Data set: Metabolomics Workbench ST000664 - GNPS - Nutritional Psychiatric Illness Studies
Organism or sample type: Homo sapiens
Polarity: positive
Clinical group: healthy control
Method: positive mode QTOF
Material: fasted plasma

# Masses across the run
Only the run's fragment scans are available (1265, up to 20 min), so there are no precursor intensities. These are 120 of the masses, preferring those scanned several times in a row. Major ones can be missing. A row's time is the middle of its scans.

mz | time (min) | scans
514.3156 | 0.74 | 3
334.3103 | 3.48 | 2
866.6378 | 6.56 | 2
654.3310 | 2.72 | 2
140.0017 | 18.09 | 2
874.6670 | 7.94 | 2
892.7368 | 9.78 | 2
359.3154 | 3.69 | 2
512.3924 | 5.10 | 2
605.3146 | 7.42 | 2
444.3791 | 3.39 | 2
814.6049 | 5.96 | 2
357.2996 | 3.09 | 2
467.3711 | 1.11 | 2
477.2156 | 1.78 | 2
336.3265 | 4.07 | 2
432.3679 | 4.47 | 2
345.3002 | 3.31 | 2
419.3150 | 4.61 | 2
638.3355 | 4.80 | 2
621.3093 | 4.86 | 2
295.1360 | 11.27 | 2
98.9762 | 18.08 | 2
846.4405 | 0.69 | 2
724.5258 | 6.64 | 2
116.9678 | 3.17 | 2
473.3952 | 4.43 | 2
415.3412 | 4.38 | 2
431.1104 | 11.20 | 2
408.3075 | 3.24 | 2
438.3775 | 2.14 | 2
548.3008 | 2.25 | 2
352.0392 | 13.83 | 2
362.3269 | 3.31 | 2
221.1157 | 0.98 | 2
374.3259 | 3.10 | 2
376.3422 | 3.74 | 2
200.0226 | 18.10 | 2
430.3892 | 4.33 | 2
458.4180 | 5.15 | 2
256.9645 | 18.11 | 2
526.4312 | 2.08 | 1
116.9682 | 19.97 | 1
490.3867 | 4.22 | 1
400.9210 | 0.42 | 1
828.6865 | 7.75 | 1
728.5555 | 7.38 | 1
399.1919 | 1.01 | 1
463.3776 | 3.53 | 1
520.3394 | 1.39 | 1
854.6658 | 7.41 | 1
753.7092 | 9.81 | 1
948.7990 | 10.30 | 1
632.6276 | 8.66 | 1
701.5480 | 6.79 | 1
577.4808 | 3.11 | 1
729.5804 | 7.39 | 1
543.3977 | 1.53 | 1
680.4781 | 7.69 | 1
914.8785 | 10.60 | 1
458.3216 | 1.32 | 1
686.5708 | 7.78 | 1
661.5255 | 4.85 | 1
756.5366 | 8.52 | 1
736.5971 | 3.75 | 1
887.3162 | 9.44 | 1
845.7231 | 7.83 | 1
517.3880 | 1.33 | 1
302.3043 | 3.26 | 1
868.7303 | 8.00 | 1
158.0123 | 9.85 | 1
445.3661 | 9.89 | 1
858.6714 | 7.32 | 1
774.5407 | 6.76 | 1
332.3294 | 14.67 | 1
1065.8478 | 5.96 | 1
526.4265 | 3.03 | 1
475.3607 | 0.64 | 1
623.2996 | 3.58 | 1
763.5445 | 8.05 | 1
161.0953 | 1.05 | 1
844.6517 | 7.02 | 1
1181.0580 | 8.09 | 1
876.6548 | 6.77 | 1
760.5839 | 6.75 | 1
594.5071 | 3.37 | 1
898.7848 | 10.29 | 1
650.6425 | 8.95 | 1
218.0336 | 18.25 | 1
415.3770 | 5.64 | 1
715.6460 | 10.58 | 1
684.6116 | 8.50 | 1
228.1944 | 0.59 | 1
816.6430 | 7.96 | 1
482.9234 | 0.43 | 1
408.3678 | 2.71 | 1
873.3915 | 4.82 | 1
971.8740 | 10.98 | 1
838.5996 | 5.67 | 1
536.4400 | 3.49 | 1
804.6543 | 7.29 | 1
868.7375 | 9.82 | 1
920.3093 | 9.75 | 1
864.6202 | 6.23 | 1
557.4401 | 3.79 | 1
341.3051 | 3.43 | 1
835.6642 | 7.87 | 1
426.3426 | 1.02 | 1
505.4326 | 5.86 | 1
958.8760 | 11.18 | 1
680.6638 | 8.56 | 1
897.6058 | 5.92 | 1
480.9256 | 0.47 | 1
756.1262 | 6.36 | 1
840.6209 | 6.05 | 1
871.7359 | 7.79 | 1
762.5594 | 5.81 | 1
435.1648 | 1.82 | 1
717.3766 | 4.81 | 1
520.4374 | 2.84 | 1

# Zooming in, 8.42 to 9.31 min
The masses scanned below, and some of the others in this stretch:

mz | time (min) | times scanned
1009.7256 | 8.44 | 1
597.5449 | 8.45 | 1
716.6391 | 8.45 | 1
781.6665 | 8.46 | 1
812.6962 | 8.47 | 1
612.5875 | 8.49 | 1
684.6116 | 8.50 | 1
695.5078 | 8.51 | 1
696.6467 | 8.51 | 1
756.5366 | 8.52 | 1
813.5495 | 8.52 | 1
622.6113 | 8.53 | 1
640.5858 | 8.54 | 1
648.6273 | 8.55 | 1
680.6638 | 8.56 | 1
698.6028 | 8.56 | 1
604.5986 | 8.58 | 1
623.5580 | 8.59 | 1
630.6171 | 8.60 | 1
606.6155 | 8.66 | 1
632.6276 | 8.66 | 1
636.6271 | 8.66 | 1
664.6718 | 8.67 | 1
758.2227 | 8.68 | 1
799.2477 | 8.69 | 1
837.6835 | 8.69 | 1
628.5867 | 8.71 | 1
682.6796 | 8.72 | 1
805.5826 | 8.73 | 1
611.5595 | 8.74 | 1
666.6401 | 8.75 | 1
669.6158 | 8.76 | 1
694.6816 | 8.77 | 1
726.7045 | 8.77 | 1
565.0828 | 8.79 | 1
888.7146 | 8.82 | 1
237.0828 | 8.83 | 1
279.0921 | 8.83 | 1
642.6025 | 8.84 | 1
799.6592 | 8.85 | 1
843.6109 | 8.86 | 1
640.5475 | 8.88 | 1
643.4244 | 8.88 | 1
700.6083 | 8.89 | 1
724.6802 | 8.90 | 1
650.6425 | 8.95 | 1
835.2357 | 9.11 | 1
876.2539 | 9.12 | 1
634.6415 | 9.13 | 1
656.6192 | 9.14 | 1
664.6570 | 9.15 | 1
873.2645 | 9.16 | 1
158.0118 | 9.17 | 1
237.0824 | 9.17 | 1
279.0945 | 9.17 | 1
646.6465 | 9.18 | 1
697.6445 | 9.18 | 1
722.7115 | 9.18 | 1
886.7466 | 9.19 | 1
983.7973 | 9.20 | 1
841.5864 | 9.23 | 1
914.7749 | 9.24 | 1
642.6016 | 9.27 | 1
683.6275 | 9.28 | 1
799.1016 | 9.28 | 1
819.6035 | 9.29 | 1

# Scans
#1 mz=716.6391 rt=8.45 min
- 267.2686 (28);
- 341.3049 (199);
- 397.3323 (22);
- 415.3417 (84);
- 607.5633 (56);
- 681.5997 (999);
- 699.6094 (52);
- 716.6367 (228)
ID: Likely formula C42H82O7 ([M+NH4]+, ion C42H86NO7+). (p = 0.99). Class: Glycerolipids.
Assigned peaks:
- 716.6367 = precursor
- 681.5997 = C42H81O6+ loss of H2O + NH3
- 607.5633 = C39H75O4+
- 415.3417 = C24H47O5+
- 341.3049 = C21H41O3+
Chance of each structure for C42H82O7 [M+NH4]+:
- 0.12 CCCCCCCCCCCCCCCCCC(=O)OCC(O)COCC(O)COC(=O)CCCCCCCCCCCCCCCCC
- 0.07 CCCCCCCCCCCCCCCCCC(=O)OCC(COCC(O)CO)OC(=O)CCCCCCCCCCCCCCCCC
- 0.06 CCCCCCCCCCCCCCCCCC(=O)OC(CO)COCC(CO)OC(=O)CCCCCCCCCCCCCCCCC
- 0.04 CCCCCCCCCCCCCCCCCC(=O)OCC(O)COCC(CO)OC(=O)CCCCCCCCCCCCCCCCC
- 0.03 CCCCCCCCCCCCCCCCCC(=O)OCC(COC(=O)CCCCCCCCCCCCCCCCC)OCC(O)CO (in silico)
- 0.68 not listed

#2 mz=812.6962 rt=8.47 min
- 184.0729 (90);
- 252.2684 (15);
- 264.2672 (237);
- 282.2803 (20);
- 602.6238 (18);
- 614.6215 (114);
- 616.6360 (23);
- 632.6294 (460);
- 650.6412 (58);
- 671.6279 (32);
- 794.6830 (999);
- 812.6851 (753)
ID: Ion formula C48H94NO8+; adduct and structure open.

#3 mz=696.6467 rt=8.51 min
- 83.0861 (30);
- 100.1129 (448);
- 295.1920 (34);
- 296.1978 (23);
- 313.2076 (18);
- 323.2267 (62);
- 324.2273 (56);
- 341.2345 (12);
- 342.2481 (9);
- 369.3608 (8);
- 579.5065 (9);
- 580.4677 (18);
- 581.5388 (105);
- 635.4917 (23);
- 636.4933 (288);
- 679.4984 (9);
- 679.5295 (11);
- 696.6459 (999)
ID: Fragments with one fitting formula: 100.1129 C6H14N+, 83.0861 C6H11+. No confident formula. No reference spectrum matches.

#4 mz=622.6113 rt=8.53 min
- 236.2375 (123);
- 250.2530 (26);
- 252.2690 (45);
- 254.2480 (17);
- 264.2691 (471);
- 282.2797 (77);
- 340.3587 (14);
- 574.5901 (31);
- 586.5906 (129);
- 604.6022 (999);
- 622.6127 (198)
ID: ceramide; Cer 18:1;O2/22:0; C40H79NO3; [M+H]+.
Assigned peaks:
- 622.6127 = precursor
- 604.6022 = C40H78NO2+ loss of H2O
- 586.5906 = C40H76NO+ loss of 2 H2O
- 282.2797 = C18H36NO+
- 264.2691 = C18H34N+
- 252.2690 = C17H34N+
- 236.2375 = C16H30N+

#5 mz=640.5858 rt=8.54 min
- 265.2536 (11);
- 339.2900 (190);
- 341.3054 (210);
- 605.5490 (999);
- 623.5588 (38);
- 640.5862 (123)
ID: [M+NH4]+ of DG 18:0_18:1, C39H74O5 (rule-based lipid annotation).
Assigned peaks:
- 640.5862 = precursor
- 605.5490 = C39H73O4+ loss of H2O + NH3
- 341.3054 = C21H41O3+
- 339.2900 = C21H39O3+

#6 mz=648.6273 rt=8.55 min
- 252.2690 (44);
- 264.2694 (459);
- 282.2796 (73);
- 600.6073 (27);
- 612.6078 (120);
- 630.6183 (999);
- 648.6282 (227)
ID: The fragments point to ceramide: Cer 18:1;O2/24:1, C42H81NO3, [M+H]+.
Assigned peaks:
- 648.6282 = precursor
- 630.6183 = C42H80NO2+ loss of H2O
- 612.6078 = C42H78NO+ loss of 2 H2O
- 282.2796 = C18H36NO+
- 264.2694 = C18H34N+
- 252.2690 = C17H34N+

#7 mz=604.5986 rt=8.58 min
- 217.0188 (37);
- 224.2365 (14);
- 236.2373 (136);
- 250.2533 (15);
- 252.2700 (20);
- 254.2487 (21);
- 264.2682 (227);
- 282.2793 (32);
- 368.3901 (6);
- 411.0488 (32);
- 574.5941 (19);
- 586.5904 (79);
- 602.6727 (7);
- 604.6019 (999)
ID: Appears at about the same time as scan 4, and together they fit one molecule, C40H79NO3, as [M+H]+ there and [M+H-H2O]+ here. The ion is then C40H78NO2+.
Assigned peaks:
- 604.6019 = precursor
- 586.5904 = C40H76NO+ loss of H2O
- 574.5941 = C39H76NO+ loss of CH2O
- 282.2793 = C18H36NO+
- 264.2682 = C18H34N+
- 254.2487 = C16H32NO+
- 252.2700 = C17H34N+
- 250.2533 = C17H32N+
- 236.2373 = C16H30N+
- 224.2365 = C15H30N+

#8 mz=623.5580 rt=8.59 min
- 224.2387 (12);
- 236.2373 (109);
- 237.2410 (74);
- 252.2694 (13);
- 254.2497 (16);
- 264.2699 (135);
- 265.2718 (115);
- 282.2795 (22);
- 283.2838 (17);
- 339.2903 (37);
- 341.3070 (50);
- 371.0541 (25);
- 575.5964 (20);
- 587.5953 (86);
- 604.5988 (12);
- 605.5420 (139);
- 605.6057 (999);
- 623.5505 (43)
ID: Appears at about the same time as scan 5, and the two masses fit one molecule, C39H74O5, as [M+NH4]+ there and [M+H]+ here. That would make the ion C39H75O5+.

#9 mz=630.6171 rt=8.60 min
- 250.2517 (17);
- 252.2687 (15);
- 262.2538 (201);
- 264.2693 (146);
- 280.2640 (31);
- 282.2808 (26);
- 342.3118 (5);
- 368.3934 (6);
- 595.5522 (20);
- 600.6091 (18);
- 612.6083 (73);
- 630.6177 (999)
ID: Comes out with scan 6, and the two masses fit one molecule, C42H81NO3, as [M+H]+ there and [M+H-H2O]+ here. The ion is then C42H80NO2+.
Assigned peaks:
- 630.6177 = precursor
- 612.6083 = C42H78NO+ loss of H2O
- 600.6091 = C41H78NO+ loss of CH2O
- 282.2808 = C18H36NO+
- 280.2640 = C18H34NO+
- 264.2693 = C18H34N+
- 262.2538 = C18H32N+
- 252.2687 = C17H34N+

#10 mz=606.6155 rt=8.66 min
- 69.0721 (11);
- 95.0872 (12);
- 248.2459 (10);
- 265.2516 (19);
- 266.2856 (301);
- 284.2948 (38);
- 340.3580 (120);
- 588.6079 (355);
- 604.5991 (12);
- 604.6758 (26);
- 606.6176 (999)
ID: Ion formula C40H80NO2+; adduct and structure open. (p = 1.00). Class: Sphingolipids.
Assigned peaks:
- 606.6176 = precursor
- 588.6079 = C40H78NO+ loss of H2O
- 340.3580 = C22H46NO+
- 284.2948 = C18H38NO+
- 266.2856 = C18H36N+
- 265.2516 = C18H33O+

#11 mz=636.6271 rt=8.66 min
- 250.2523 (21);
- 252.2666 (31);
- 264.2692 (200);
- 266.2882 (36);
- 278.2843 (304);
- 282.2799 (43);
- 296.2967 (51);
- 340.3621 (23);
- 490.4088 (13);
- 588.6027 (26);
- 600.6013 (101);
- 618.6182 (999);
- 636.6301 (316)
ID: Likely formula C41H81NO3 ([M+H]+, ion C41H82NO3+). (p = 0.99).
Assigned peaks:
- 636.6301 = precursor
- 618.6182 = C41H80NO2+ loss of H2O
- 296.2967 = C19H38NO+
- 282.2799 = C18H36NO+
- 278.2843 = C19H36N+
- 264.2692 = C18H34N+

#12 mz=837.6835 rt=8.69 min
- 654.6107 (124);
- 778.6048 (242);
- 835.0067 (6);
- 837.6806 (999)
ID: Best ion formula, uncertain: C47H95N2NaO6P+. A better scan would help confirm this.

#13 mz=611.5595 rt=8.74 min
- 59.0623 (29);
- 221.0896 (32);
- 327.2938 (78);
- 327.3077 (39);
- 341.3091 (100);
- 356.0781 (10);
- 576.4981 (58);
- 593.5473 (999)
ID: Ion formula C38H75O5+; adduct and structure open. A better scan would help confirm this.

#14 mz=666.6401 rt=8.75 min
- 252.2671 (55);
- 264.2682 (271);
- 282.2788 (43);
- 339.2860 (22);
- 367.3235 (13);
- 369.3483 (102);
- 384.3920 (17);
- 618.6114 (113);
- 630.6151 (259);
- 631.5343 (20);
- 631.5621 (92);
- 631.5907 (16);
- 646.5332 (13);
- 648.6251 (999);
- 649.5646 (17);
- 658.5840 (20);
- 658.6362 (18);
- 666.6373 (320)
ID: Best ion formula, uncertain: C42H84NO4+. A better scan would help confirm this.

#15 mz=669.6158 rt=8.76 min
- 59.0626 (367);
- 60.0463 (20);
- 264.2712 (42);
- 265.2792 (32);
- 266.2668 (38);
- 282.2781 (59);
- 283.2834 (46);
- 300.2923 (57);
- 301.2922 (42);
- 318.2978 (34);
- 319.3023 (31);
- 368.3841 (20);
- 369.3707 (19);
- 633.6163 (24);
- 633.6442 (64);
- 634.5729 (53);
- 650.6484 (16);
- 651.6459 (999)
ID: Best ion formula, uncertain: C40H81N2O5+. Another ion of the same compound would help confirm this.

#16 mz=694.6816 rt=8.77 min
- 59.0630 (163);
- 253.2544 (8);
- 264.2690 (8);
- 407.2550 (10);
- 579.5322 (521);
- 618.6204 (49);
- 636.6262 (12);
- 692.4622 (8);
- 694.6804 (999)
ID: Likely inorganic or metal-containing ion. (p = 0.80)

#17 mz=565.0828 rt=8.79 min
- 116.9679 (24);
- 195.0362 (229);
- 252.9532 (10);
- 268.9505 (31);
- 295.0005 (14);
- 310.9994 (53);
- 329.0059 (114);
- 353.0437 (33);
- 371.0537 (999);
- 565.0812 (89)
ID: Ranked ion formulas (unconfirmed): C27H22N2O8PS+, score 0.10. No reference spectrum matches.

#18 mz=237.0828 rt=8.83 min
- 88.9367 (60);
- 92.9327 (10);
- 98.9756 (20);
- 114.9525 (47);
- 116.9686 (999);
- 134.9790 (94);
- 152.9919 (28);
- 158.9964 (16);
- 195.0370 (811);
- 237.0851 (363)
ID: Likely inorganic or metal-containing ion. (p = 0.93)

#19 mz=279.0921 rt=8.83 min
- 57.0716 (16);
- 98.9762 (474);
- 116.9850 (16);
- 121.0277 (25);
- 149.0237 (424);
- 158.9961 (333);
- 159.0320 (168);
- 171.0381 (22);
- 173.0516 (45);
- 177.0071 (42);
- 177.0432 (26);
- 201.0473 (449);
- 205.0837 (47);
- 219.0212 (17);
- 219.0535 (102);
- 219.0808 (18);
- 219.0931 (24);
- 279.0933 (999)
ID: Ion formula C18H16OP+; adduct and structure open. Some main peaks are unassigned, so the spectrum may be mixed.

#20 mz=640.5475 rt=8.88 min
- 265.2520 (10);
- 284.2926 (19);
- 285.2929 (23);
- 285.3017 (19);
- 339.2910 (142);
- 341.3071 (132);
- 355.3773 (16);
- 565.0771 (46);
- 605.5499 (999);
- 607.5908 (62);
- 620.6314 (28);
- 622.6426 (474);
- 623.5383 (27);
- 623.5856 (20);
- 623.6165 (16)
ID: Likely inorganic or metal-containing ion. (p = 0.80)

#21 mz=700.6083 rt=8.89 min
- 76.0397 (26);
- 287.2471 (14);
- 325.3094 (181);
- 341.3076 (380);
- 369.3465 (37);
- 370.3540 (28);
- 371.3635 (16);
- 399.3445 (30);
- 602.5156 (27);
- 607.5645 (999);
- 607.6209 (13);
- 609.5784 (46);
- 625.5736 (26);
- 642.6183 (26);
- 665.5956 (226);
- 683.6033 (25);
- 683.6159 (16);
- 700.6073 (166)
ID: Best ion formula, uncertain: C41H82NO7+. (p = 0.90).
Assigned peaks:
- 700.6073 = precursor
- 607.5645 = C39H75O4+ loss of C2H7NO3
- 341.3076 = C21H41O3+
- 325.3094 = C21H41O2+

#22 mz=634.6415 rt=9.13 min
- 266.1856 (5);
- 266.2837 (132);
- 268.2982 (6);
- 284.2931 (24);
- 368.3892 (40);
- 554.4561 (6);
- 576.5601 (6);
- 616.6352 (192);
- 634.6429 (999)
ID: Best ion formula, uncertain: C42H82NO2+. The selected precursor is its M+2 isotope peak.

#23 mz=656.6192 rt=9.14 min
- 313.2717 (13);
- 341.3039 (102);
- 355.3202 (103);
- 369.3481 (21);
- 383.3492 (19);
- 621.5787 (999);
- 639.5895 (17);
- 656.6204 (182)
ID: Ion formula C40H82NO5+; adduct and structure open. A better scan would help confirm this.

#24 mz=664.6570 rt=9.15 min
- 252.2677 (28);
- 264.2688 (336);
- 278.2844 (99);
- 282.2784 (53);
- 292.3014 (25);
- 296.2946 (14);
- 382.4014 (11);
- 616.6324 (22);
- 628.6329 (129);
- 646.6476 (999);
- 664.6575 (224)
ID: ceramide; Cer 18:1;O2/25:0; C43H85NO3; [M+H]+.
Assigned peaks:
- 664.6575 = precursor
- 646.6476 = C43H84NO2+ loss of H2O
- 282.2784 = C18H36NO+
- 278.2844 = C19H36N+
- 264.2688 = C18H34N+

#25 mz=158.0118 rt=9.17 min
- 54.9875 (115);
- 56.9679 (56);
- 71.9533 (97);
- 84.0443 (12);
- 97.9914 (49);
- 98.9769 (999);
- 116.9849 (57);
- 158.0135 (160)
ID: Likely inorganic or metal-containing ion. (p = 0.80)

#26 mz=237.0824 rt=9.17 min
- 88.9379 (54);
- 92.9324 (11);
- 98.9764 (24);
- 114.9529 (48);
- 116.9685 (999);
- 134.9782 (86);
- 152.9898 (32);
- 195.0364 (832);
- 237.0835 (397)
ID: Likely inorganic or metal-containing ion. (p = 0.93)

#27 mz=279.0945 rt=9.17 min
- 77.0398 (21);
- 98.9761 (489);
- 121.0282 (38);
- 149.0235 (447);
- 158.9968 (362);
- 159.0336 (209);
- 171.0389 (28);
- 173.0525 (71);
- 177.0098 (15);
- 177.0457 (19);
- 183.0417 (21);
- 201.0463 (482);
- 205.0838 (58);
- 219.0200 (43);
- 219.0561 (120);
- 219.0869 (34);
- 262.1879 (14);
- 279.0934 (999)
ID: Ion formula C18H16OP+; adduct and structure open. Some main peaks are unassigned, so the spectrum may be mixed.

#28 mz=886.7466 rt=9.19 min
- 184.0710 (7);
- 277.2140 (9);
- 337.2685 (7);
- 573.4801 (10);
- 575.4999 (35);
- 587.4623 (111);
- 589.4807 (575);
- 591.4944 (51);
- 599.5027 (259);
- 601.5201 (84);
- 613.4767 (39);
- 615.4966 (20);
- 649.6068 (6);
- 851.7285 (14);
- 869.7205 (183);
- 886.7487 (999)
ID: Best ion formula, uncertain: C55H100NO7+.
Assigned peaks:
- 886.7487 = precursor
- 869.7205 = C55H97O7+ loss of NH3
- 601.5201 = C39H69O4+
- 599.5027 = C39H67O4+
- 589.4807 = C37H65O5+

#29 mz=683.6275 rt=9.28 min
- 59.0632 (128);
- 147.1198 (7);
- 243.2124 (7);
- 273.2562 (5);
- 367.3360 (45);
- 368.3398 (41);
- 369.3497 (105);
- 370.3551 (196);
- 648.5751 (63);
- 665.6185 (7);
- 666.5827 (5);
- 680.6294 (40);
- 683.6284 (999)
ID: Ion formula C41H83N2O5+; adduct and structure open. Another ion of the same compound would help confirm this. (p = 0.96).
Assigned peaks:
- 683.6284 = precursor
- 369.3497 = C22H45N2O2+
- 367.3360 = C27H43+

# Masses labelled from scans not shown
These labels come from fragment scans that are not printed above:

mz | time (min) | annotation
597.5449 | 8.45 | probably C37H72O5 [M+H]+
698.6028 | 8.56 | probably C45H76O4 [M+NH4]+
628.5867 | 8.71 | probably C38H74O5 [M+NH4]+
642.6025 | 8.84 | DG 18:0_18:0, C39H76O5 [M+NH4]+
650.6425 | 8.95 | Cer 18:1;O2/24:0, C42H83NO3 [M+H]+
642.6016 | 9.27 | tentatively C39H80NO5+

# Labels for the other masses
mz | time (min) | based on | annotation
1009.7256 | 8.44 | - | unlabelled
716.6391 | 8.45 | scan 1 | probably C42H82O7 [M+NH4]+
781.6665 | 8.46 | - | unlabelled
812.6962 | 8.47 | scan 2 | probably C48H94NO8+
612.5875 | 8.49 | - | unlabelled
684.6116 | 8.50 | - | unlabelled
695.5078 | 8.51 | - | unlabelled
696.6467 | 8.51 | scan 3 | unlabelled
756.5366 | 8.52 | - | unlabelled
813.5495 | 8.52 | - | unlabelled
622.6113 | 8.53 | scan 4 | Cer 18:1;O2/22:0, C40H79NO3 [M+H]+
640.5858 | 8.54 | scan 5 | DG 18:0_18:1, C39H74O5 [M+NH4]+
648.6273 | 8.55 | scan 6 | Cer 18:1;O2/24:1, C42H81NO3 [M+H]+
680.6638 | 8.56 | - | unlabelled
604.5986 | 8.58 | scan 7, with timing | probably [M+H-H2O]+ of the molecule that gives 622.6113 (Cer 18:1;O2/22:0)
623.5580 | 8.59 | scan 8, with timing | probably [M+H]+ of the molecule that gives 640.5858 (DG 18:0_18:1)
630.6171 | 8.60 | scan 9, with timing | probably [M+H-H2O]+ of the molecule that gives 648.6273 (Cer 18:1;O2/24:1)
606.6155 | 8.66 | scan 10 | C40H80NO2+
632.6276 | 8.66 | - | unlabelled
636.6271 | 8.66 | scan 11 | probably C41H81NO3 [M+H]+
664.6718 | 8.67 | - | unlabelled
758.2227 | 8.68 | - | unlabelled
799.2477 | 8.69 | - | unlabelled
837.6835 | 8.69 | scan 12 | tentatively C47H95N2NaO6P+
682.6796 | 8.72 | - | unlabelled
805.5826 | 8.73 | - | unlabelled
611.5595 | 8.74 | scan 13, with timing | probably [M+H]+ of the molecule that gives 628.5867 (C38H74O5)
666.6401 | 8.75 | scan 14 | tentatively C42H84NO4+
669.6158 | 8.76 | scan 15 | tentatively C40H81N2O5+
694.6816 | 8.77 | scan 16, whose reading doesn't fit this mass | unlabelled
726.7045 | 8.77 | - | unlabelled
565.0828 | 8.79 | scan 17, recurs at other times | unlabelled (perhaps background, or a peak's tail)
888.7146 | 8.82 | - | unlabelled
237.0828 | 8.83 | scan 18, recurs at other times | probably an inorganic or metal-containing ion (perhaps background, or a peak's tail)
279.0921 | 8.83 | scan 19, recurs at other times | probably C18H16OP+ (the spectrum may be mixed) (perhaps background, or a peak's tail)
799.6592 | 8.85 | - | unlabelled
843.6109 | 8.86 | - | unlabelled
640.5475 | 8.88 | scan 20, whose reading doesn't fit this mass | unlabelled
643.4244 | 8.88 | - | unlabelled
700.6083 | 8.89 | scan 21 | tentatively C41H82NO7+
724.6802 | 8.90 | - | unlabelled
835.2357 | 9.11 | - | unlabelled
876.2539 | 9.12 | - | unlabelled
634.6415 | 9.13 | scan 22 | perhaps an isotope peak of C42H82NO2+
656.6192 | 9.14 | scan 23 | probably C40H82NO5+
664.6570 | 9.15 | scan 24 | Cer 18:1;O2/25:0, C43H85NO3 [M+H]+
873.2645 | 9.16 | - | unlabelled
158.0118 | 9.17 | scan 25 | probably an inorganic or metal-containing ion
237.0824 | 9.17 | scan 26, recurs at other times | probably an inorganic or metal-containing ion (perhaps background, or a peak's tail)
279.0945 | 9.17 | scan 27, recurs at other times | probably C18H16OP+ (the spectrum may be mixed) (perhaps background, or a peak's tail)
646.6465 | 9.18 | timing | probably [M+H-H2O]+ of the molecule that gives 664.6570 (Cer 18:1;O2/25:0)
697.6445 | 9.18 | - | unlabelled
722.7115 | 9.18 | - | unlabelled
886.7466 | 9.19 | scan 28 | tentatively C55H100NO7+
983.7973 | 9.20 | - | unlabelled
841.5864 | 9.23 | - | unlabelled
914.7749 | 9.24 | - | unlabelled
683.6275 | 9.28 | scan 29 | probably C41H83N2O5+
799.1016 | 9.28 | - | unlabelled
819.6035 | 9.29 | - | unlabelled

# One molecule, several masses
- At 8.53 min, 2 masses probably come from one molecule, Cer 18:1;O2/22:0 (C40H79NO3): 622.6113 [M+H]+ and 604.5986 [M+H-H2O]+.
- At 8.54 min, 2 masses probably come from one molecule, DG 18:0_18:1 (C39H74O5): 640.5858 [M+NH4]+ and 623.5580 [M+H]+.
- At 8.55 min, 2 masses probably come from one molecule, Cer 18:1;O2/24:1 (C42H81NO3): 648.6273 [M+H]+ and 630.6171 [M+H-H2O]+.
- At 8.71 min, 2 masses probably come from one molecule, C38H74O5: 628.5867 [M+NH4]+ and 611.5595 [M+H]+.
- At 9.15 min, 2 masses probably come from one molecule, Cer 18:1;O2/25:0 (C43H85NO3): 664.6570 [M+H]+ and 646.6465 [M+H-H2O]+.